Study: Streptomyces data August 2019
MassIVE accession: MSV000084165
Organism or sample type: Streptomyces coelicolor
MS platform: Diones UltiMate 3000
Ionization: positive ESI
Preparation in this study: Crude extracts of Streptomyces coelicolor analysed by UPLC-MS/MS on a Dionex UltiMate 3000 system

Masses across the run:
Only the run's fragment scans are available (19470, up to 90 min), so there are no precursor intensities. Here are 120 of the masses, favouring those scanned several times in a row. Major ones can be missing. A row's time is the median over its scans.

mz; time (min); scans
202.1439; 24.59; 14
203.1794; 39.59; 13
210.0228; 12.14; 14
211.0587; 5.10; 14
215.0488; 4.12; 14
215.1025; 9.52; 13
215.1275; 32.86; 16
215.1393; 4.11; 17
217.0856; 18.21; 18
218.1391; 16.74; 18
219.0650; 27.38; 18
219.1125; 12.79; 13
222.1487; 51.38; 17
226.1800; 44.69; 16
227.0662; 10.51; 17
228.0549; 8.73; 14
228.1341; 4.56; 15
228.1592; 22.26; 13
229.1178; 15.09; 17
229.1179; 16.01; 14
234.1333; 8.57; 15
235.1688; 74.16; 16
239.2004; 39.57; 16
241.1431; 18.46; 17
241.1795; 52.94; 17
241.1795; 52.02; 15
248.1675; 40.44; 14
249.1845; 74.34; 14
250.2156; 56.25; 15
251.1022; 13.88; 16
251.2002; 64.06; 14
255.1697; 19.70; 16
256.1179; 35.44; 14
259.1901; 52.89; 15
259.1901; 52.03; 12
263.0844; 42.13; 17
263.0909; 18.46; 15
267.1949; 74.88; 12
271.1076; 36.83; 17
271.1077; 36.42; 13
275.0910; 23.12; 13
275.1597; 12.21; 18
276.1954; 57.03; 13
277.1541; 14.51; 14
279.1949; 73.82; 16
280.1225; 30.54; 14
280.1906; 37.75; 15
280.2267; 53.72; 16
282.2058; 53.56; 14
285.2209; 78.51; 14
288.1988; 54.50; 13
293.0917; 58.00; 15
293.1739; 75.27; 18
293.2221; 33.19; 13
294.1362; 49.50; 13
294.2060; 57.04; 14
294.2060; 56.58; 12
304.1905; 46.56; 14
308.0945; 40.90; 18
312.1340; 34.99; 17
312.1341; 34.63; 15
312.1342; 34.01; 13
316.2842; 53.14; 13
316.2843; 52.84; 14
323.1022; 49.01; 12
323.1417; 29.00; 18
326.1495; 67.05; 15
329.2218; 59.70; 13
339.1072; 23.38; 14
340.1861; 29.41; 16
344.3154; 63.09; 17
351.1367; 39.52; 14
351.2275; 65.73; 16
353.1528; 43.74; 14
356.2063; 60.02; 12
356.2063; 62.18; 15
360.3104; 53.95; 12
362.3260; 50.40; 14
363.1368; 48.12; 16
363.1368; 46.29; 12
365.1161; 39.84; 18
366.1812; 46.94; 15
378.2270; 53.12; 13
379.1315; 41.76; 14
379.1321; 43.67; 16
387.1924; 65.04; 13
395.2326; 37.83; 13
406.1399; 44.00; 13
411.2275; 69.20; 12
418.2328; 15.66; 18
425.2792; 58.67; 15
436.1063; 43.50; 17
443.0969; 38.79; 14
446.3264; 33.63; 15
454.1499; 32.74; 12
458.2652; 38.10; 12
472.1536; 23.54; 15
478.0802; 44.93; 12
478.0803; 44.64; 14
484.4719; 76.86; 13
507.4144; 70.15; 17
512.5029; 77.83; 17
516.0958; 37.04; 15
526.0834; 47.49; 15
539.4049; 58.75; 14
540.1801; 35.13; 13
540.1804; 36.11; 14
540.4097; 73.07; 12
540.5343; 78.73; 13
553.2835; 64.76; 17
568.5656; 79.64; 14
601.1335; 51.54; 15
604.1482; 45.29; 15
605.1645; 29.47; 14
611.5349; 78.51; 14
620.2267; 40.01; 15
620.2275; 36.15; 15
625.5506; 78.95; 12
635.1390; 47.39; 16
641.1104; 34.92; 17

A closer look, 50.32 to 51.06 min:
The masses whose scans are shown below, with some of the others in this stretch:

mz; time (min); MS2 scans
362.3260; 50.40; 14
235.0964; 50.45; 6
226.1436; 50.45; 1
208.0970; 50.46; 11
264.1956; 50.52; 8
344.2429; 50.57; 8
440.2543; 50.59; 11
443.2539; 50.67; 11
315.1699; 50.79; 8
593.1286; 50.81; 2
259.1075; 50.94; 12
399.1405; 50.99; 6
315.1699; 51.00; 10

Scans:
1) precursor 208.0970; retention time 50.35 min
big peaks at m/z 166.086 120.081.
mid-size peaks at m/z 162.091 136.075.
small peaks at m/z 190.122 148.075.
Tentatively N-acetylphenylalanine, CC(=O)NC(Cc1ccccc1)C(=O)O (C11H13NO3, [M+H]+). Class: Carboxylic acids and derivatives.
Peak formulas, by exact mass: 166.086 C9H12NO2+ (C2H2O lost); 162.091 C10H12NO+ (CH2O2 lost); 136.075 C8H10NO+ (C3H4O2 lost); 120.081 C8H10N+ (C3H4O3 lost)
Possible structures for C11H13NO3 [M+H]+ (probability): N-acetylphenylalanine, CC(=O)NC(Cc1ccccc1)C(=O)O, p=0.61; not listed, p=0.39

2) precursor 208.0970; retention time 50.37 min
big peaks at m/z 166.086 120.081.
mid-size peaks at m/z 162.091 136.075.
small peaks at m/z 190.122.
Neutral formula C11H13NO3 ([M+H]+); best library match N-acetylphenylalanine, SMILES CC(=O)NC(Cc1ccccc1)C(=O)O. Belongs to Organic acids and derivatives / Carboxylic acids and derivatives.
Peak formulas, by exact mass: 166.086 C9H12NO2+ (C2H2O lost); 162.091 C10H12NO+ (CH2O2 lost); 120.081 C8H10N+ phenylalanine immonium

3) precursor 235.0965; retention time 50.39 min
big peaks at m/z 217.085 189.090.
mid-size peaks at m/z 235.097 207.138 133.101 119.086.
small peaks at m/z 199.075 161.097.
Ion C13H15O4+, likely [M+H]+ of C13H14O4; structure open.
Peak formulas, by exact mass: 235.097 precursor; 217.085 C13H13O3+ (H2O lost); 189.090 C12H13O2+ (CH2O2 lost); 161.097 C11H13O+ (C2H2O3 lost); 133.101 C10H13+ (C3H2O4 lost); 119.086 C9H11+ (C4H4O4 lost)

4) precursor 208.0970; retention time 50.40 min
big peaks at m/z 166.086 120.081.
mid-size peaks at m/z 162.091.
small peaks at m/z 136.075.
C11H13NO3, seen as [M+H]+. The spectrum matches N-acetylphenylalanine, c1ccccc1CC(NC(C)=O)C(=O)O (MSI level 2). Compound class: Carboxylic acids and derivatives.
Peak formulas, by exact mass: 166.086 C9H12NO2+ (C2H2O lost); 162.091 C10H12NO+ (CH2O2 lost); 120.081 C8H10N+ phenylalanine immonium

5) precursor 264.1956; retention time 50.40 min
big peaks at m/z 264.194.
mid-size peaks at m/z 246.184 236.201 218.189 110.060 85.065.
Ion C16H26NO2+, likely [M+H]+ of C16H25NO2; structure open.
Peak formulas, by exact mass: 264.194 precursor; 246.184 C16H24NO+ (H2O lost); 236.201 C15H26NO+ (CO lost); 218.189 C15H24N+ (CH2O2 lost); 110.060 C6H8NO+ (C10H18O lost); 85.065 C5H9O+ (C11H17NO lost)
Possible structures for C16H25NO2 [M+H]+ (probability): CC(=CC(=O)CC(C)C)CCCC1=CCN(C)C1=O (in silico), p=0.14; 3-undec-10-enoyl-3,4-dihydro-1H-pyridin-2-one, C=CCCCCCCCCC(=O)C1CC=CNC1=O, p=0.04; not listed, p=0.82

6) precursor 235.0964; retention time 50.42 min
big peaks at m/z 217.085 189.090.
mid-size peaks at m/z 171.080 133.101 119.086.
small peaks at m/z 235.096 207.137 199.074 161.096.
Ion C13H15O4+, likely [M+H]+ of C13H14O4; structure open.
Peak formulas, by exact mass: 235.096 precursor; 217.085 C13H13O3+ (H2O lost); 199.074 C13H11O2+ (2 H2O lost); 189.090 C12H13O2+ (CH2O2 lost); 171.080 C12H11O+ (CH2O2 + H2O lost); 161.096 C11H13O+ (C2H2O3 lost); 133.101 C10H13+ (C3H2O4 lost); 119.086 C9H11+ (C4H4O4 lost)

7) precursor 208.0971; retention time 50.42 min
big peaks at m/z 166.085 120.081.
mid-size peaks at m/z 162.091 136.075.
Tentatively N-acetylphenylalanine, CC(=O)NC(Cc1ccccc1)C(=O)O (C11H13NO3, [M+H]+). Class: Carboxylic acids and derivatives.
Peak formulas, by exact mass: 166.085 C9H12NO2+ (C2H2O lost); 162.091 C10H12NO+ (CH2O2 lost); 136.075 C8H10NO+ (C3H4O2 lost); 120.081 C8H10N+ (C3H4O3 lost)
Possible structures for C11H13NO3 [M+H]+ (probability): N-acetylphenylalanine, CC(=O)NC(Cc1ccccc1)C(=O)O, p=0.61; not listed, p=0.39

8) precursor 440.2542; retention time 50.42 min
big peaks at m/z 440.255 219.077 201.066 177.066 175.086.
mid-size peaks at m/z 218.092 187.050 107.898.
Best ion formula, uncertain: C25H34N3O4+.
Peak formulas, by exact mass: 440.255 precursor; 219.077 C11H11N2O3+; 218.092 C11H12N3O2+; 201.066 C11H9N2O2+; 187.050 C10H7N2O2+; 177.066 C9H9N2O2+; 175.086 C10H11N2O+

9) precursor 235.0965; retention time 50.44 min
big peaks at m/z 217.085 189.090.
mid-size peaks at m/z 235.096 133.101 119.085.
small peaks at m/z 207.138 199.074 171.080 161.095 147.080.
Ion C13H15O4+, likely [M+H]+ of C13H14O4; structure open.
Peak formulas, by exact mass: 235.096 precursor; 217.085 C13H13O3+ (H2O lost); 189.090 C12H13O2+ (CH2O2 lost); 161.095 C11H13O+ (C2H2O3 lost); 133.101 C10H13+ (C3H2O4 lost); 119.085 C9H11+ (C4H4O4 lost)

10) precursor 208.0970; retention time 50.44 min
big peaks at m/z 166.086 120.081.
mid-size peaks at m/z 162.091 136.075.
Tentatively N-acetylphenylalanine, CC(=O)NC(Cc1ccccc1)C(=O)O (C11H13NO3, [M+H]+). Class: Carboxylic acids and derivatives.
Peak formulas, by exact mass: 166.086 C9H12NO2+ (C2H2O lost); 162.091 C10H12NO+ (CH2O2 lost); 136.075 C8H10NO+ (C3H4O2 lost); 120.081 C8H10N+ (C3H4O3 lost)
Possible structures for C11H13NO3 [M+H]+ (probability): N-acetylphenylalanine, CC(=O)NC(Cc1ccccc1)C(=O)O, p=0.61; not listed, p=0.39

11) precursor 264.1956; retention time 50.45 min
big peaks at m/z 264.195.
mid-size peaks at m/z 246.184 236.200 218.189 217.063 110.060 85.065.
Ion C16H26NO2+, likely [M+H]+ of C16H25NO2; structure open.
Peak formulas, by exact mass: 264.195 precursor; 246.184 C16H24NO+ (H2O lost); 236.200 C15H26NO+ (CO lost); 218.189 C15H24N+ (CH2O2 lost); 110.060 C6H8NO+ (C10H18O lost); 85.065 C5H9O+ (C11H17NO lost)
Possible structures for C16H25NO2 [M+H]+ (probability): CC(=CC(=O)CC(C)C)CCCC1=CCN(C)C1=O (in silico), p=0.14; 3-undec-10-enoyl-3,4-dihydro-1H-pyridin-2-one, C=CCCCCCCCCC(=O)C1CC=CNC1=O, p=0.04; not listed, p=0.82

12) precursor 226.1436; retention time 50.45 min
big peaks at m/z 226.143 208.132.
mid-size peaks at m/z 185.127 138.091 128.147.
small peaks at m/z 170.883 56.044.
Best ion formula, uncertain: C12H20NO3+. The call may need more than this one scan.
Peak formulas, by exact mass: 226.143 precursor; 208.132 C12H18NO2+ (H2O lost); 138.091 C8H12NO+ (C4H8O2 lost)

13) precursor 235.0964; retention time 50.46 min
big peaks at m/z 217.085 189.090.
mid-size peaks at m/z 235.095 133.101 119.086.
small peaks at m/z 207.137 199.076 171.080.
Ion C13H15O4+, likely [M+H]+ of C13H14O4; structure open.
Peak formulas, by exact mass: 235.095 precursor; 217.085 C13H13O3+ (H2O lost); 199.076 C13H11O2+ (2 H2O lost); 189.090 C12H13O2+ (CH2O2 lost); 171.080 C12H11O+ (CH2O2 + H2O lost); 133.101 C10H13+ (C3H2O4 lost); 119.086 C9H11+ (C4H4O4 lost)

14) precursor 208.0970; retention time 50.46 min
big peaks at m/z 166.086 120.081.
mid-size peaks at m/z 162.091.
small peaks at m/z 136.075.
Tentatively N-acetylphenylalanine, CC(=O)NC(Cc1ccccc1)C(=O)O (C11H13NO3, [M+H]+). Class: Carboxylic acids and derivatives.
Peak formulas, by exact mass: 166.086 C9H12NO2+ (C2H2O lost); 162.091 C10H12NO+ (CH2O2 lost); 136.075 C8H10NO+ (C3H4O2 lost); 120.081 C8H10N+ (C3H4O3 lost)
Possible structures for C11H13NO3 [M+H]+ (probability): N-acetylphenylalanine, CC(=O)NC(Cc1ccccc1)C(=O)O, p=0.61; not listed, p=0.39

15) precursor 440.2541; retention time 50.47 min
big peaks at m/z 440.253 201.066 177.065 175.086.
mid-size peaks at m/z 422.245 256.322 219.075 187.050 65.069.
Best ion formula, uncertain: C25H34N3O4+.
Peak formulas, by exact mass: 440.253 precursor; 422.245 C25H32N3O3+ (H2O lost); 219.075 C11H11N2O3+; 201.066 C11H9N2O2+; 187.050 C10H7N2O2+; 177.065 C9H9N2O2+; 175.086 C10H11N2O+

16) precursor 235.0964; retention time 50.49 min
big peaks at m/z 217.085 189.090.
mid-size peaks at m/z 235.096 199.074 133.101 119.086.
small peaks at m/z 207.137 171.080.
Ion C13H15O4+, likely [M+H]+ of C13H14O4; structure open.
Peak formulas, by exact mass: 235.096 precursor; 217.085 C13H13O3+ (H2O lost); 199.074 C13H11O2+ (2 H2O lost); 189.090 C12H13O2+ (CH2O2 lost); 171.080 C12H11O+ (CH2O2 + H2O lost); 133.101 C10H13+ (C3H2O4 lost); 119.086 C9H11+ (C4H4O4 lost)

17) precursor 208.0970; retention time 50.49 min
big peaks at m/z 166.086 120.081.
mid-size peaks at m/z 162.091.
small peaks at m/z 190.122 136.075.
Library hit: N-acetylphenylalanine; C11H13NO3; [M+H]+; CC(=O)NC(Cc1ccccc1)C(=O)O. Belongs to Organic acids and derivatives / Carboxylic acids and derivatives.
Peak formulas, by exact mass: 166.086 C9H12NO2+ (C2H2O lost); 162.091 C10H12NO+ (CH2O2 lost); 120.081 C8H10N+ phenylalanine immonium

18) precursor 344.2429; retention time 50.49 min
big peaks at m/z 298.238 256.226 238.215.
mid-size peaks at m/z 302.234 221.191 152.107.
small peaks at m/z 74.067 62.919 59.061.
Ion C18H34NO5+, likely [M+H]+ of C18H33NO5; structure open. Class: Carboxylic acids and derivatives.
Peak formulas, by exact mass: 298.238 C17H32NO3+ (CH2O2 lost); 256.226 C15H30NO2+ (C3H4O3 lost); 238.215 C15H28NO+ (C3H6O4 lost); 152.107 C9H14NO+ (C9H20O4 lost)
Possible structures for C18H33NO5 [M+H]+ (probability): CC(=O)NC(CCCCCCCCCCCCCC(=O)O)C(=O)O (in silico), p=0.14; not listed, p=0.86

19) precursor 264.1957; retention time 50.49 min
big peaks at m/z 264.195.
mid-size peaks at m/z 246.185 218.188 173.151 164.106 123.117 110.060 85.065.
Ion C16H26NO2+, likely [M+H]+ of C16H25NO2; structure open.
Peak formulas, by exact mass: 264.195 precursor; 246.185 C16H24NO+ (H2O lost); 164.106 C10H14NO+ (C6H12O lost); 123.117 C9H15+ (C7H11NO2 lost); 110.060 C6H8NO+ (C10H18O lost); 85.065 C5H9O+ (C11H17NO lost)
Possible structures for C16H25NO2 [M+H]+ (probability): CC(=CC(=O)CC(C)C)CCCC1=CCN(C)C1=O (in silico), p=0.14; 3-undec-10-enoyl-3,4-dihydro-1H-pyridin-2-one, C=CCCCCCCCCC(=O)C1CC=CNC1=O, p=0.04; not listed, p=0.82

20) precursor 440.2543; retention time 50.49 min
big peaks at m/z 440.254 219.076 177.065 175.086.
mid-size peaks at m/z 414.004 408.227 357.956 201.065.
Best ion formula, uncertain: C25H34N3O4+. This scan alone may not settle the call.
Peak formulas, by exact mass: 440.254 precursor; 408.227 C24H30N3O3+ (CH4O lost); 219.076 C11H11N2O3+; 201.065 C11H9N2O2+; 177.065 C9H9N2O2+; 175.086 C10H11N2O+

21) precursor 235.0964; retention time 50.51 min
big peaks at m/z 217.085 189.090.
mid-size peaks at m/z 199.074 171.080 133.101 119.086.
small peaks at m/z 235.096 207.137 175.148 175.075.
Ion C13H15O4+, likely [M+H]+ of C13H14O4; structure open.
Peak formulas, by exact mass: 235.096 precursor; 217.085 C13H13O3+ (H2O lost); 199.074 C13H11O2+ (2 H2O lost); 189.090 C12H13O2+ (CH2O2 lost); 175.075 C11H11O2+ (C2H4O2 lost); 171.080 C12H11O+ (CH2O2 + H2O lost); 133.101 C10H13+ (C3H2O4 lost); 119.086 C9H11+ (C4H4O4 lost)

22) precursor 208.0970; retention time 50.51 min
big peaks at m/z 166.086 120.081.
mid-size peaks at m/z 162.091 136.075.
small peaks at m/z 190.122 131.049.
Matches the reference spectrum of N-acetylphenylalanine. Formula C11H13NO3, ion [M+H]+, structure CC(=O)NC(Cc1ccccc1)C(=O)O. Class: Organic acids and derivatives > Carboxylic acids and derivatives.
Peak formulas, by exact mass: 166.086 C9H12NO2+ (C2H2O lost); 162.091 C10H12NO+ (CH2O2 lost); 131.049 C9H7O+ (C2H7NO2 lost); 120.081 C8H10N+ phenylalanine immonium

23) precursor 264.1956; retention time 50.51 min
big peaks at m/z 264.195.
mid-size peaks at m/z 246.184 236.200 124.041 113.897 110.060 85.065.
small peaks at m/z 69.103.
Ion C16H26NO2+, likely [M+H]+ of C16H25NO2; structure open.
Peak formulas, by exact mass: 264.195 precursor; 246.184 C16H24NO+ (H2O lost); 236.200 C15H26NO+ (CO lost); 110.060 C6H8NO+ (C10H18O lost); 85.065 C5H9O+ (C11H17NO lost)
Possible structures for C16H25NO2 [M+H]+ (probability): N-(4-hydroxyphenyl)decanamide, CCCCCCCCCC(=O)Nc1ccc(O)cc1, p=0.13; N-(4-octoxyphenyl)acetamide, CCCCCCCCOc1ccc(NC(C)=O)cc1, p=0.06; N-(4-heptoxyphenyl)propanamide, CCCCCCCOc1ccc(NC(=O)CC)cc1, p=0.04; not listed, p=0.77

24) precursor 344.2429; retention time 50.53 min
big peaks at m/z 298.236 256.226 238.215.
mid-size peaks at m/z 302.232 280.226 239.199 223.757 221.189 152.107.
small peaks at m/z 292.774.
Ion C18H34NO5+, likely [M+H]+ of C18H33NO5; structure open. Class: Carboxylic acids and derivatives.
Peak formulas, by exact mass: 302.232 C16H32NO4+ (C2H2O lost); 298.236 C17H32NO3+ (CH2O2 lost); 280.226 C17H30NO2+ (CH2O2 + H2O lost); 256.226 C15H30NO2+ (C3H4O3 lost); 239.199 C15H27O2+ (C3H7NO3 lost); 238.215 C15H28NO+ (C3H6O4 lost); 221.189 C15H25O+ (C3H9NO4 lost); 152.107 C9H14NO+ (C9H20O4 lost)
Possible structures for C18H33NO5 [M+H]+ (probability): CC(=O)NC(CCCCCCCCCCCCCC(=O)O)C(=O)O (in silico), p=0.14; not listed, p=0.86

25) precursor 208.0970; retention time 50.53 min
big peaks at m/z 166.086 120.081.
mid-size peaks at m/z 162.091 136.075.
C11H13NO3, seen as [M+H]+. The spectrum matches N-acetylphenylalanine, CC(=O)NC(Cc1ccccc1)C(=O)O (MSI level 2). (Organic acids and derivatives > Carboxylic acids and derivatives).
Peak formulas, by exact mass: 166.086 C9H12NO2+ (C2H2O lost); 162.091 C10H12NO+ (CH2O2 lost); 120.081 C8H10N+ phenylalanine immonium

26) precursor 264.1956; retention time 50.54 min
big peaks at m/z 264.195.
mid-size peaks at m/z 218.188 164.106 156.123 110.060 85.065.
Ion C16H26NO2+, likely [M+H]+ of C16H25NO2; structure open.
Peak formulas, by exact mass: 264.195 precursor; 164.106 C10H14NO+ (C6H12O lost); 110.060 C6H8NO+ (C10H18O lost); 85.065 C5H9O+ (C11H17NO lost)

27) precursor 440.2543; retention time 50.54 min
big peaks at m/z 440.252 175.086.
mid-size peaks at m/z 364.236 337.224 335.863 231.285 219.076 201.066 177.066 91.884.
Best ion formula, uncertain: C25H34N3O4+.
Peak formulas, by exact mass: 440.252 precursor; 364.236 C23H30N3O+ (C2H4O3 lost); 337.224 C19H31NO4+•; 219.076 C11H11N2O3+; 201.066 C11H9N2O2+; 177.066 C9H9N2O2+; 175.086 C10H11N2O+

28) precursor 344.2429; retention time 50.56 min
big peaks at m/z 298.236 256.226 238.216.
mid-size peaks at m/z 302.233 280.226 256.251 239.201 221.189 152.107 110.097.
Ion C18H34NO5+, likely [M+H]+ of C18H33NO5; structure open. Class: Carboxylic acids and derivatives.
Peak formulas, by exact mass: 302.233 C16H32NO4+ (C2H2O lost); 298.236 C17H32NO3+ (CH2O2 lost); 280.226 C17H30NO2+ (CH2O2 + H2O lost); 256.226 C15H30NO2+ (C3H4O3 lost); 239.201 C15H27O2+ (C3H7NO3 lost); 238.216 C15H28NO+ (C3H6O4 lost); 221.189 C15H25O+ (C3H9NO4 lost); 152.107 C9H14NO+ (C9H20O4 lost); 110.097 C7H12N+
Possible structures for C18H33NO5 [M+H]+ (probability): CC(=O)NC(CCCCCCCCCCCCCC(=O)O)C(=O)O (in silico), p=0.14; not listed, p=0.86

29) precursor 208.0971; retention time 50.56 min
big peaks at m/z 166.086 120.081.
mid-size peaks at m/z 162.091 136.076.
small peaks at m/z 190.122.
N-acetylphenylalanine, C11H13NO3, [M+H]+, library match (level 2). SMILES CC(=O)NC(Cc1ccccc1)C(=O)O. Class: Organic acids and derivatives / Carboxylic acids and derivatives.
Peak formulas, by exact mass: 166.086 C9H12NO2+ (C2H2O lost); 162.091 C10H12NO+ (CH2O2 lost); 120.081 C8H10N+ phenylalanine immonium

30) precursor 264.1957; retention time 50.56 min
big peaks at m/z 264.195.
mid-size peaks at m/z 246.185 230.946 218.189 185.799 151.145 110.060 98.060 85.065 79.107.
Ion C16H26NO2+, likely [M+H]+ of C16H25NO2; structure open.
Peak formulas, by exact mass: 264.195 precursor; 246.185 C16H24NO+ (H2O lost); 218.189 C15H24N+ (CH2O2 lost); 110.060 C6H8NO+ (C10H18O lost); 98.060 C5H8NO+ (C11H18O lost); 85.065 C5H9O+ (C11H17NO lost)
Possible structures for C16H25NO2 [M+H]+ (probability): Fawcettimine, CC1CC2CC(=O)C3CCCN4CCCC23C4(O)C1, p=0.28; Lycodoline, CC1CC2CC(=O)C3CCCN4CCCC2(O)C34C1, p=0.08; CC1CC(O)C23CCCN4CCCC42C(=O)CC3C1, p=0.07; not listed, p=0.57

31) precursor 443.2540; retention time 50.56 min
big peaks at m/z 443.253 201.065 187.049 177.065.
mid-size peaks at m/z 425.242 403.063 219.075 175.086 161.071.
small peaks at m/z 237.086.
Precursor loses H2O to 425.242. Candidate ion formulas, none certain: C25H35N2O5+ 0.81; C21H41NaO6P+ 0.08. The first would be C25H34N2O5 as [M+H]+. Assuming C25H35N2O5+: fragments: 425.242 C25H33N2O4+, 237.086 C11H13N2O4+, 219.075 C11H11N2O3+, 201.065 C11H9N2O2+, 187.049 C10H7N2O2+, 177.065 C9H9N2O2+, 175.086 C10H11N2O+, 161.071 C9H9N2O+. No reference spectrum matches.

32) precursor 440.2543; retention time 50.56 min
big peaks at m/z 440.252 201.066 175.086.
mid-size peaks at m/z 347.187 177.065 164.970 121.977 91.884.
Best ion formula, uncertain: C25H34N3O4+.
Peak formulas, by exact mass: 440.252 precursor; 347.187 C23H25NO2+•; 201.066 C11H9N2O2+; 177.065 C9H9N2O2+; 175.086 C10H11N2O+

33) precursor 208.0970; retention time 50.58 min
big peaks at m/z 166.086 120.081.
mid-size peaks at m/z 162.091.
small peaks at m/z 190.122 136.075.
Tentatively N-acetylphenylalanine, CC(=O)NC(Cc1ccccc1)C(=O)O (C11H13NO3, [M+H]+). Class: Carboxylic acids and derivatives.
Peak formulas, by exact mass: 166.086 C9H12NO2+ (C2H2O lost); 162.091 C10H12NO+ (CH2O2 lost); 136.075 C8H10NO+ (C3H4O2 lost); 120.081 C8H10N+ (C3H4O3 lost)
Possible structures for C11H13NO3 [M+H]+ (probability): N-acetylphenylalanine, CC(=O)NC(Cc1ccccc1)C(=O)O, p=0.61; not listed, p=0.39

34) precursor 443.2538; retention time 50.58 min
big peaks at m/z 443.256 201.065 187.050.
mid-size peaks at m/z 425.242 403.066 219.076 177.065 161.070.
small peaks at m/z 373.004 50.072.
Precursor loses H2O to 425.242. Candidate ion formulas, none certain: C25H35N2O5+ 0.74; C21H41NaO6P+ 0.12. The first would be C25H34N2O5 as [M+H]+. Assuming C25H35N2O5+: assigned product ions: 425.242 C25H33N2O4+, 219.076 C11H11N2O3+, 201.065 C11H9N2O2+, 187.050 C10H7N2O2+, 177.065 C9H9N2O2+, 161.070 C9H9N2O+. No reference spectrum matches.

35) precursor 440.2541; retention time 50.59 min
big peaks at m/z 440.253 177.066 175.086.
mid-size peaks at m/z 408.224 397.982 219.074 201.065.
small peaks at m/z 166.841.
Best ion formula, uncertain: C25H34N3O4+.
Peak formulas, by exact mass: 440.253 precursor; 408.224 C24H30N3O3+ (CH4O lost); 201.065 C11H9N2O2+; 177.066 C9H9N2O2+; 175.086 C10H11N2O+

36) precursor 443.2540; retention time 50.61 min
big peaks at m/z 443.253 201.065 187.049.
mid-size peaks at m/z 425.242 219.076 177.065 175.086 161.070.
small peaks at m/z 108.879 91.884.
Precursor loses H2O to 425.242. Candidate ion formulas, none certain: C25H35N2O5+ 0.78; C21H41NaO6P+ 0.10. The first would be C25H34N2O5 as [M+H]+. Assuming C25H35N2O5+: fragment formulas: 425.242 C25H33N2O4+, 219.076 C11H11N2O3+, 201.065 C11H9N2O2+, 187.049 C10H7N2O2+, 177.065 C9H9N2O2+, 175.086 C10H11N2O+, 161.070 C9H9N2O+. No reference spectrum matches.

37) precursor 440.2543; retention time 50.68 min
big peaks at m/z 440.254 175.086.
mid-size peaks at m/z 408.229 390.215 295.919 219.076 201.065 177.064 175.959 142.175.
Best ion formula, uncertain: C25H34N3O4+. This scan alone may not settle the call.
Peak formulas, by exact mass: 440.254 precursor; 408.229 C24H30N3O3+ (CH4O lost); 390.215 C24H28N3O2+; 219.076 C11H11N2O3+; 201.065 C11H9N2O2+; 177.064 C9H9N2O2+; 175.086 C10H11N2O+

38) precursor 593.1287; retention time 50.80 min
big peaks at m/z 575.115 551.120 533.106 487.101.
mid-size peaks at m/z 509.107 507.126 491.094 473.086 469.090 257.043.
Best ion formula, uncertain: C30H25O13+.
Peak formulas, by exact mass: 575.115 C30H23O12+ (H2O lost); 551.120 C28H23O12+ (C2H2O lost); 533.106 C28H21O11+ (C2H4O2 lost); 509.107 C26H21O11+ (C4H4O2 lost); 507.126 C27H23O10+ (C3H2O3 lost); 491.094 C26H19O10+ (C4H6O3 lost); 487.101 C27H19O9+ (C3H6O4 lost); 473.086 C26H17O9+ (C4H8O4 lost); 469.090 C27H17O8+ (C3H8O5 lost); 257.043 C14H9O5+

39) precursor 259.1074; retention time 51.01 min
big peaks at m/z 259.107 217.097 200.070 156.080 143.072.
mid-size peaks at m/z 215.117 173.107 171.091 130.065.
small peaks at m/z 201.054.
Composition C14H15N2O3+; not identified further. Class: Carboxylic acids and derivatives.
Peak formulas, by exact mass: 259.107 precursor; 217.097 C12H13N2O2+ (C2H2O lost); 215.117 C13H15N2O+ (CO2 lost); 201.054 C12H9O3+ (C2H6N2 lost); 200.070 C12H10NO2+ (C2H5NO lost); 173.107 C11H13N2+ (C3H2O3 lost); 171.091 C11H11N2+ (C3H4O3 lost); 156.080 C11H10N+ (C3H5NO3 lost); 143.072 C10H9N+•; 130.065 C9H8N+ (C5H7NO3 lost)

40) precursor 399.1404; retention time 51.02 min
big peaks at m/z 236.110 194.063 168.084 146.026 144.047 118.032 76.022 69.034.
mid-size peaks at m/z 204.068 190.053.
Best ion formula, uncertain: C18H27N2O4S2+. Class: Carboxylic acids and derivatives.
Peak formulas, by exact mass: 236.110 C13H18NOS+ (C5H9NO3S lost); 204.068 C8H14NO3S+ (C10H13NOS lost); 194.063 C10H12NOS+; 190.053 C7H12NO3S+; 168.084 C9H14NS+; 146.026 C5H8NO2S+; 144.047 C6H10NOS+; 118.032 C4H8NOS+; 76.022 C2H6NS+; 69.034 C4H5O+

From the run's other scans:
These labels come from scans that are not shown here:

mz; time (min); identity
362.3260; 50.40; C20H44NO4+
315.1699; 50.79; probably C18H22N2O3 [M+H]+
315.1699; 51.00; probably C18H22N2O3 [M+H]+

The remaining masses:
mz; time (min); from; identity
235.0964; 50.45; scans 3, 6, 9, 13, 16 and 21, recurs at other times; probably C13H14O4 [M+H]+ (perhaps background, or a peak's tail)
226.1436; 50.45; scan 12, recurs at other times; tentatively C12H20NO3+ (perhaps background, or a peak's tail)
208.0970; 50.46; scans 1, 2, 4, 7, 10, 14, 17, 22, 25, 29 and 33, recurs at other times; putatively N-acetylphenylalanine, C11H13NO3 [M+H]+ (perhaps background, or a peak's tail)
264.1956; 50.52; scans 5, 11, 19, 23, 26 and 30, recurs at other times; probably C16H25NO2 [M+H]+ (perhaps background, or a peak's tail)
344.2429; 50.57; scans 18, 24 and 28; probably C18H33NO5 [M+H]+
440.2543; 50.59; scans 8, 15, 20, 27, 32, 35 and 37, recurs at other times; tentatively C25H34N3O4+ (perhaps background, or a peak's tail)
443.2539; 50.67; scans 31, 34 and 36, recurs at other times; no label (perhaps background, or a peak's tail)
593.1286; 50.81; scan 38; tentatively C30H25O13+
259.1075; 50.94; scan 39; C14H15N2O3+
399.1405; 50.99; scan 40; tentatively C18H27N2O4S2+